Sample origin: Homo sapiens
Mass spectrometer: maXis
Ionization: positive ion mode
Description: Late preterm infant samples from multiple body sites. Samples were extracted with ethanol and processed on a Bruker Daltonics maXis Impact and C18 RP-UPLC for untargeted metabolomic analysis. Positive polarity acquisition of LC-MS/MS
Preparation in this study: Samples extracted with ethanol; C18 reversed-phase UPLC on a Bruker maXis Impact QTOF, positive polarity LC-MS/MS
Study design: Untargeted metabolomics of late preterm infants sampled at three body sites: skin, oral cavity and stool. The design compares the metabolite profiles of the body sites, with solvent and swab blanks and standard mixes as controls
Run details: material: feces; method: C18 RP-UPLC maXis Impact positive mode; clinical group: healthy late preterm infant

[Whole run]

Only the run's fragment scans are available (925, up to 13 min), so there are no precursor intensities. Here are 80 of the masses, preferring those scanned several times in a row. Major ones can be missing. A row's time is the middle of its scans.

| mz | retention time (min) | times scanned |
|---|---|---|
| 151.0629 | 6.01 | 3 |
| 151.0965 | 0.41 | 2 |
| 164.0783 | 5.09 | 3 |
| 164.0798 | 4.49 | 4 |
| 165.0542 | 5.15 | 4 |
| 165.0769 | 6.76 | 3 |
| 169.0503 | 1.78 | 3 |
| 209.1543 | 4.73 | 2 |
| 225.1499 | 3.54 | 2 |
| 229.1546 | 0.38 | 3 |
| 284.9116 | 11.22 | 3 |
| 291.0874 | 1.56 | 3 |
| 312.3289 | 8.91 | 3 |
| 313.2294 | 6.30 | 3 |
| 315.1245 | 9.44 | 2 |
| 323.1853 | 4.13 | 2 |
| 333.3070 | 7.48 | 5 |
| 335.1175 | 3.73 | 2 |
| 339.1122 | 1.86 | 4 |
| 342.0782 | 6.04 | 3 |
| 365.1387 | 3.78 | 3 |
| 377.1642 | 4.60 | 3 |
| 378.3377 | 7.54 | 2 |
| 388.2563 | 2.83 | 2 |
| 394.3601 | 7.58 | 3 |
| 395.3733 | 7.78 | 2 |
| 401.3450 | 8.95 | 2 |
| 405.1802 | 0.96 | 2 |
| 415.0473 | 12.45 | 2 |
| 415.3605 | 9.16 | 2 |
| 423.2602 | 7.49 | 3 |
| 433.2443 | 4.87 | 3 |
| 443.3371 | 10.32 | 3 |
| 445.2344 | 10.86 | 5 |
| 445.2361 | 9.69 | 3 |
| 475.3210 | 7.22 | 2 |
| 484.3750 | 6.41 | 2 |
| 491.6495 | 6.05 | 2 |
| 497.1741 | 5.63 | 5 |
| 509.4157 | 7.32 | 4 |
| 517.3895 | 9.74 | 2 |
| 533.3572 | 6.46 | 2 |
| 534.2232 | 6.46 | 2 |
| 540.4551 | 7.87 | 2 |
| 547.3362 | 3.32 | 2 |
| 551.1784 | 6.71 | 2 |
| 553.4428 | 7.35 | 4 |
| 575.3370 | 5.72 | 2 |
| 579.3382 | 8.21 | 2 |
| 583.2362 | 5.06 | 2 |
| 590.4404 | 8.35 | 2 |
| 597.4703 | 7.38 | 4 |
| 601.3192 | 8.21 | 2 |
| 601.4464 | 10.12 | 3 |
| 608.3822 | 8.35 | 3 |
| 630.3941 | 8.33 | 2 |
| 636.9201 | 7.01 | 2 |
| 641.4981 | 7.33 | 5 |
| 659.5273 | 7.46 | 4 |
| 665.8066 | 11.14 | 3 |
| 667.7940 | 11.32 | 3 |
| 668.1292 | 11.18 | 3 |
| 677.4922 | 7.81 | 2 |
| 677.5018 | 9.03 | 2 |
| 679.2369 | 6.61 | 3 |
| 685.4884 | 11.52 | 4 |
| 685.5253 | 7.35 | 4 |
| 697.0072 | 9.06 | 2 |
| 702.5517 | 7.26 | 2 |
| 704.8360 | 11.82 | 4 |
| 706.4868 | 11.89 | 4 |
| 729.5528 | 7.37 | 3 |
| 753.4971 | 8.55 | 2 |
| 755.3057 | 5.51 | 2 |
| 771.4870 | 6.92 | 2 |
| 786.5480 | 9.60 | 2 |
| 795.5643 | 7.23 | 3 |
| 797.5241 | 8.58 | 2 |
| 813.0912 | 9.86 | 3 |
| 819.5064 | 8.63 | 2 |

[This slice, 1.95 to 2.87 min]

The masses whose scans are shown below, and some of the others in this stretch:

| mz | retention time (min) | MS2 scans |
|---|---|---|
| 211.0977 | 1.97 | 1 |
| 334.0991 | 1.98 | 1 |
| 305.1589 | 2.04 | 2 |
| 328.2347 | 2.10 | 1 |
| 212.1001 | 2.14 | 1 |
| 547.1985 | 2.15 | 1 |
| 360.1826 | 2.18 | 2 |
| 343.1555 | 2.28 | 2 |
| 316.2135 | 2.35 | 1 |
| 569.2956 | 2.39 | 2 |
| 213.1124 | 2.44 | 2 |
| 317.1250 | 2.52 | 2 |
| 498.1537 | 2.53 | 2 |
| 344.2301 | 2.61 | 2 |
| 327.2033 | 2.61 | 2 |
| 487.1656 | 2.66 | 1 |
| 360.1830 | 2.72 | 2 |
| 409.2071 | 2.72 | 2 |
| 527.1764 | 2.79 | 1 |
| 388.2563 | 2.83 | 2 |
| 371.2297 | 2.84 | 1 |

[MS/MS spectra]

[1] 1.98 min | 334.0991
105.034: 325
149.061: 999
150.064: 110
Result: Not annotated.

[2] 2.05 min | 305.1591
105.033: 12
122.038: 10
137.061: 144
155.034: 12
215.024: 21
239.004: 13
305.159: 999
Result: Likely Hexaethylene glycol, OCCOCCOCCOCCOCCOCCO (C12H26O7, [M+Na]+). This ion alone may not settle the call.

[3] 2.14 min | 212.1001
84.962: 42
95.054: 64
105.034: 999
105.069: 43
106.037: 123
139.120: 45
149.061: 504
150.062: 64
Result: Likely 2-(2-Hydroxyethoxy)ethyl benzoate, O=C(OCCOCCO)c1ccccc1 (C11H14O4, [M+H]+). Class: Benzene and substituted derivatives. What was isolated is the M+1 isotope of that ion.

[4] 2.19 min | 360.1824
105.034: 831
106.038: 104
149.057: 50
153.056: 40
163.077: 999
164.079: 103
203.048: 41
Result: Peaks explained: 163.077 C10H11O2+, 105.034 C7H5O+. [M+NH4]+ of C20H22O5; best candidate, uncertain: Di(propylene glycol) dibenzoate, CC(COCC(C)OC(=O)c1ccccc1)OC(=O)c1ccccc1.
Chance of each structure for C20H22O5 [M+NH4]+:
  Di(propylene glycol) dibenzoate, CC(COCC(C)OC(=O)c1ccccc1)OC(=O)c1ccccc1 (0.63)
  2-(2-benzoyloxypropoxy)propyl benzoate, CC(COC(=O)c1ccccc1)OCC(C)OC(=O)c1ccccc1 (0.14)
  2-(1-benzoyloxypropan-2-yloxy)propyl benzoate, CC(COC(=O)c1ccccc1)OC(C)COC(=O)c1ccccc1 (0.06)
  3-(3-benzoyloxypropoxy)propyl benzoate, O=C(OCCCOCCCOC(=O)c1ccccc1)c1ccccc1 (0.04)
  other (0.13)

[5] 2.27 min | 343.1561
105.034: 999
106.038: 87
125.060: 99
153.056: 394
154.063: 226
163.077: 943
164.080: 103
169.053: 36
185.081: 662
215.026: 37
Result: Assigned ions: 185.081 C9H13O4+, 163.077 C10H11O2+, 153.056 C8H9O3+, 125.060 C7H9O2+, 105.034 C7H5O+. Likely Di(propylene glycol) dibenzoate, CC(COCC(C)OC(=O)c1ccccc1)OC(=O)c1ccccc1 or a close isomer (C20H22O5, [M+H]+). Class: Benzene and substituted derivatives.
Chance of each structure for C20H22O5 [M+H]+:
  Di(propylene glycol) dibenzoate, CC(COCC(C)OC(=O)c1ccccc1)OC(=O)c1ccccc1 (0.39)
  2-(2-benzoyloxypropoxy)propyl benzoate, CC(COC(=O)c1ccccc1)OCC(C)OC(=O)c1ccccc1 (0.17)
  3-(3-benzoyloxypropoxy)propyl benzoate, O=C(OCCCOCCCOC(=O)c1ccccc1)c1ccccc1 (0.09)
  2-(1-benzoyloxypropan-2-yloxy)propyl benzoate, CC(COC(=O)c1ccccc1)OC(C)COC(=O)c1ccccc1 (0.04)
  other (0.31)

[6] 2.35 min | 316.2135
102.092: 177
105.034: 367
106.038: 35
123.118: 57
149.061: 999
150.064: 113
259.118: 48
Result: C16H30NO5+; most likely C16H29NO5 as [M+H]+. No structure assigned. This scan alone may not settle the call.
Chance of each structure for C16H29NO5 [M+H]+:
  COC(=O)CCC(=O)OCCN1C(C)(C)CC(O)CC1(C)C (0.09)
  CC1(C)CC(OC(=O)CCCC(=O)O)CC(C)(C)N1CCO (in silico) (0.03)
  other (0.88)

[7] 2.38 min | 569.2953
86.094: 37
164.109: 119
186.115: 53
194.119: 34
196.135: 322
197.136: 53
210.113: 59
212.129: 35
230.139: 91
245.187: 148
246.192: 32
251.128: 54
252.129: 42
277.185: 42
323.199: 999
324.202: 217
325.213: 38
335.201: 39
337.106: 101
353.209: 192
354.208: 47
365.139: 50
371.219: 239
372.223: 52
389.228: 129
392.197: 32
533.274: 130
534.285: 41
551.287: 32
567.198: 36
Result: Neutral losses: 2 H2O to 533.274, C6H12O6 to 389.228, C12H20O10 to 245.187. Low-mass fragments fit 164.109 C10H14NO+.

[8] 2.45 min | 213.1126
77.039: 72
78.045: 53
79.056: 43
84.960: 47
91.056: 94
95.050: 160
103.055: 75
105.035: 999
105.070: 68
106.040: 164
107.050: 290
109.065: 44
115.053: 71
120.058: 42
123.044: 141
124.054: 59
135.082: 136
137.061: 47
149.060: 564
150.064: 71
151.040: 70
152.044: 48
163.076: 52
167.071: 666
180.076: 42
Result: Fragment formulas: 167.071 C9H11O3+, 149.060 C9H9O2+, 107.050 C7H7O+, 105.035 C7H5O+. C11H17O4+; most likely C11H16O4 as [M+H]+. No structure assigned.
Chance of each structure for C11H16O4 [M+H]+:
  4-(3-hydroxypropyl)-2,6-dimethoxyphenol, COc1cc(CCCO)cc(OC)c1O (0.11)
  2-[2-hydroxyethoxy(phenyl)methoxy]ethanol, OCCOC(OCCO)c1ccccc1 (0.04)
  other (0.85)

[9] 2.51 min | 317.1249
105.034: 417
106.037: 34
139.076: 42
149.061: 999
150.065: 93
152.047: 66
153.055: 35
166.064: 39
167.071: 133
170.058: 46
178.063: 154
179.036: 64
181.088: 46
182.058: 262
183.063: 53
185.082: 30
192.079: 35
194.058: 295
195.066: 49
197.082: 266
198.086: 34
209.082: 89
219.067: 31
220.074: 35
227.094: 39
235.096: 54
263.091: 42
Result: C14H21O8+; most likely C14H20O8 as [M+H]+. No structure assigned. This scan alone may not settle the call.

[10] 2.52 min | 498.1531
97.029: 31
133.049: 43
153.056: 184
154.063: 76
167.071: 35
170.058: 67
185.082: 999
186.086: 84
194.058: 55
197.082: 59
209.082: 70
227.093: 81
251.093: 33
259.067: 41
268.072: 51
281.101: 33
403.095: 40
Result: Ion formula probably C19H29N3NaO9S+. This ion alone may not settle the call.

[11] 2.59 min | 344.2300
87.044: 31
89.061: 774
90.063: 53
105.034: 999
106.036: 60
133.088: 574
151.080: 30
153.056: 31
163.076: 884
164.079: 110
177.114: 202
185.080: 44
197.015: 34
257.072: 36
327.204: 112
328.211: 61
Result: Assigned product ions: 163.076 C10H11O2+, 105.034 C7H5O+, 89.061 C4H9O2+. Likely heptaethylene glycol, OCCOCCOCCOCCOCCOCCOCCO (C14H30O8, [M+NH4]+). Class: Organooxygen compounds.
Chance of each structure for C14H30O8 [M+NH4]+:
  heptaethylene glycol, OCCOCCOCCOCCOCCOCCOCCO (0.88)
  other (0.12)

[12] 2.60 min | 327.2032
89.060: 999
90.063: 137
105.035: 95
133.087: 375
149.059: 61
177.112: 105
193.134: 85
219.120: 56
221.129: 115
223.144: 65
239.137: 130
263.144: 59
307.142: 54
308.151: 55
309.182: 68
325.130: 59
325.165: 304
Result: Appears at about the same time as scan 11, and together they fit one molecule, C14H30O8, as [M+NH4]+ there and [M+H]+ here. Going by this scan only: C15H27N4O4+; most likely C15H26N4O4 as [M+H]+. No structure assigned. This scan alone may not settle the call.
Chance of each structure for C15H26N4O4 [M+H]+:
  CC=C(N)C(=O)N1CCCC1C(=O)NC(CCCCN)C(=O)O (in silico) (0.10)
  other (0.90)

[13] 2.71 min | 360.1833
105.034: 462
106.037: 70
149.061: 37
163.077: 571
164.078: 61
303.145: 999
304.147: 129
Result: Fragments: 163.077 C10H11O2+, 105.034 C7H5O+. Ion formula probably C20H26NO5+.

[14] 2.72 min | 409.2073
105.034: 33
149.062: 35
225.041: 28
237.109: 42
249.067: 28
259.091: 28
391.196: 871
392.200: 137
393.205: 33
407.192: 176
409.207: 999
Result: Formula candidates: C23H26FN4O2+ 0.58. If right, neutral C23H25FN4O2, [M+H]+. Under C23H26FN4O2+: fragments: 391.196 C23H24FN4O+, 237.109 C17H14F+, 149.062 C9H9O2+. Neutral losses: H2O to 391.196.

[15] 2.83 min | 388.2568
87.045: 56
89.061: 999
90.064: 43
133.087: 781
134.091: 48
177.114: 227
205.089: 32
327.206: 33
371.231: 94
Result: Fragments: 371.231 C16H35O9+, 177.114 C8H17O4+, 133.087 C6H13O3+, 89.061 C4H9O2+. Likely Octaethylene glycol, OCCOCCOCCOCCOCCOCCOCCOCCO (C16H34O9, [M+NH4]+). Class: Organooxygen compounds.
Chance of each structure for C16H34O9 [M+NH4]+:
  Octaethylene glycol, OCCOCCOCCOCCOCCOCCOCCOCCO (0.88)
  other (0.12)

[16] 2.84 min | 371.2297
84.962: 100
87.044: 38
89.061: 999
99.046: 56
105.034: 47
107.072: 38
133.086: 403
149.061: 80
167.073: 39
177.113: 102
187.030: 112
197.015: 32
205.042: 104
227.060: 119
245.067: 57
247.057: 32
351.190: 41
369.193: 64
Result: Elutes with scan 15, and the two masses fit one molecule, C16H34O9, as [M+NH4]+ there and [M+H]+ here. Tentatively Octaethylene glycol, OCCOCCOCCOCCOCCOCCOCCOCCO or a related isomer (C16H34O9, [M+H]+). This ion alone may not settle the call.

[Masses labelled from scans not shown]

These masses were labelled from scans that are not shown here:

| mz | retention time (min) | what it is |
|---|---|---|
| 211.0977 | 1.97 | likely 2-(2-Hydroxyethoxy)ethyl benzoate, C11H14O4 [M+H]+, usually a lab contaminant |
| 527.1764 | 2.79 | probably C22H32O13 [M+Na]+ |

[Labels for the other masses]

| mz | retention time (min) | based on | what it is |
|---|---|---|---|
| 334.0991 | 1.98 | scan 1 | no label |
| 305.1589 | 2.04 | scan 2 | likely Hexaethylene glycol, C12H26O7 [M+Na]+, usually a lab contaminant |
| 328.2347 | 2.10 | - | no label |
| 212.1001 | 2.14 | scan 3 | perhaps an isotope peak of C11H15O4+ |
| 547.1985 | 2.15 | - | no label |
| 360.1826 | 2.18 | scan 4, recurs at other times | tentatively Di(propylene glycol) dibenzoate, C20H22O5 [M+NH4]+, usually a lab contaminant (perhaps background, or a peak's tail) |
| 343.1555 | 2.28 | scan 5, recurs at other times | likely Di(propylene glycol) dibenzoate or an isomer, C20H22O5 [M+H]+, usually a lab contaminant (perhaps background, or a peak's tail) |
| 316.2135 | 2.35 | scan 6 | probably C16H29NO5 [M+H]+ |
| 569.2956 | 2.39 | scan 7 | no label |
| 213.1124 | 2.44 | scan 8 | probably C11H16O4 [M+H]+ |
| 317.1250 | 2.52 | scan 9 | probably C14H20O8 [M+H]+ |
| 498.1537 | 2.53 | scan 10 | tentatively C19H29N3NaO9S+ |
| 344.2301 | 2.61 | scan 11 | likely heptaethylene glycol, C14H30O8 [M+NH4]+, usually a lab contaminant |
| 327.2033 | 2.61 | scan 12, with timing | probably C15H26N4O4 [M+H]+, though it may just be [M+H]+ of the molecule that gives 344.2301 (likely heptaethylene glycol), usually a lab contaminant |
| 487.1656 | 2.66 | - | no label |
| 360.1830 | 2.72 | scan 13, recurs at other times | tentatively C20H26NO5+ (perhaps background, or a peak's tail) |
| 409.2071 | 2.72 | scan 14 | no label |
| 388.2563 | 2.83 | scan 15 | likely Octaethylene glycol, C16H34O9 [M+NH4]+, usually a lab contaminant |
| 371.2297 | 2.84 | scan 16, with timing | probably [M+H]+ of the molecule that gives 388.2563 (likely Octaethylene glycol), usually a lab contaminant |

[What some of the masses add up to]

- At 2.83 min, 2 masses probably come from one molecule, likely Octaethylene glycol (C16H34O9), usually a lab contaminant: 388.2563 [M+NH4]+ and 371.2297 [M+H]+.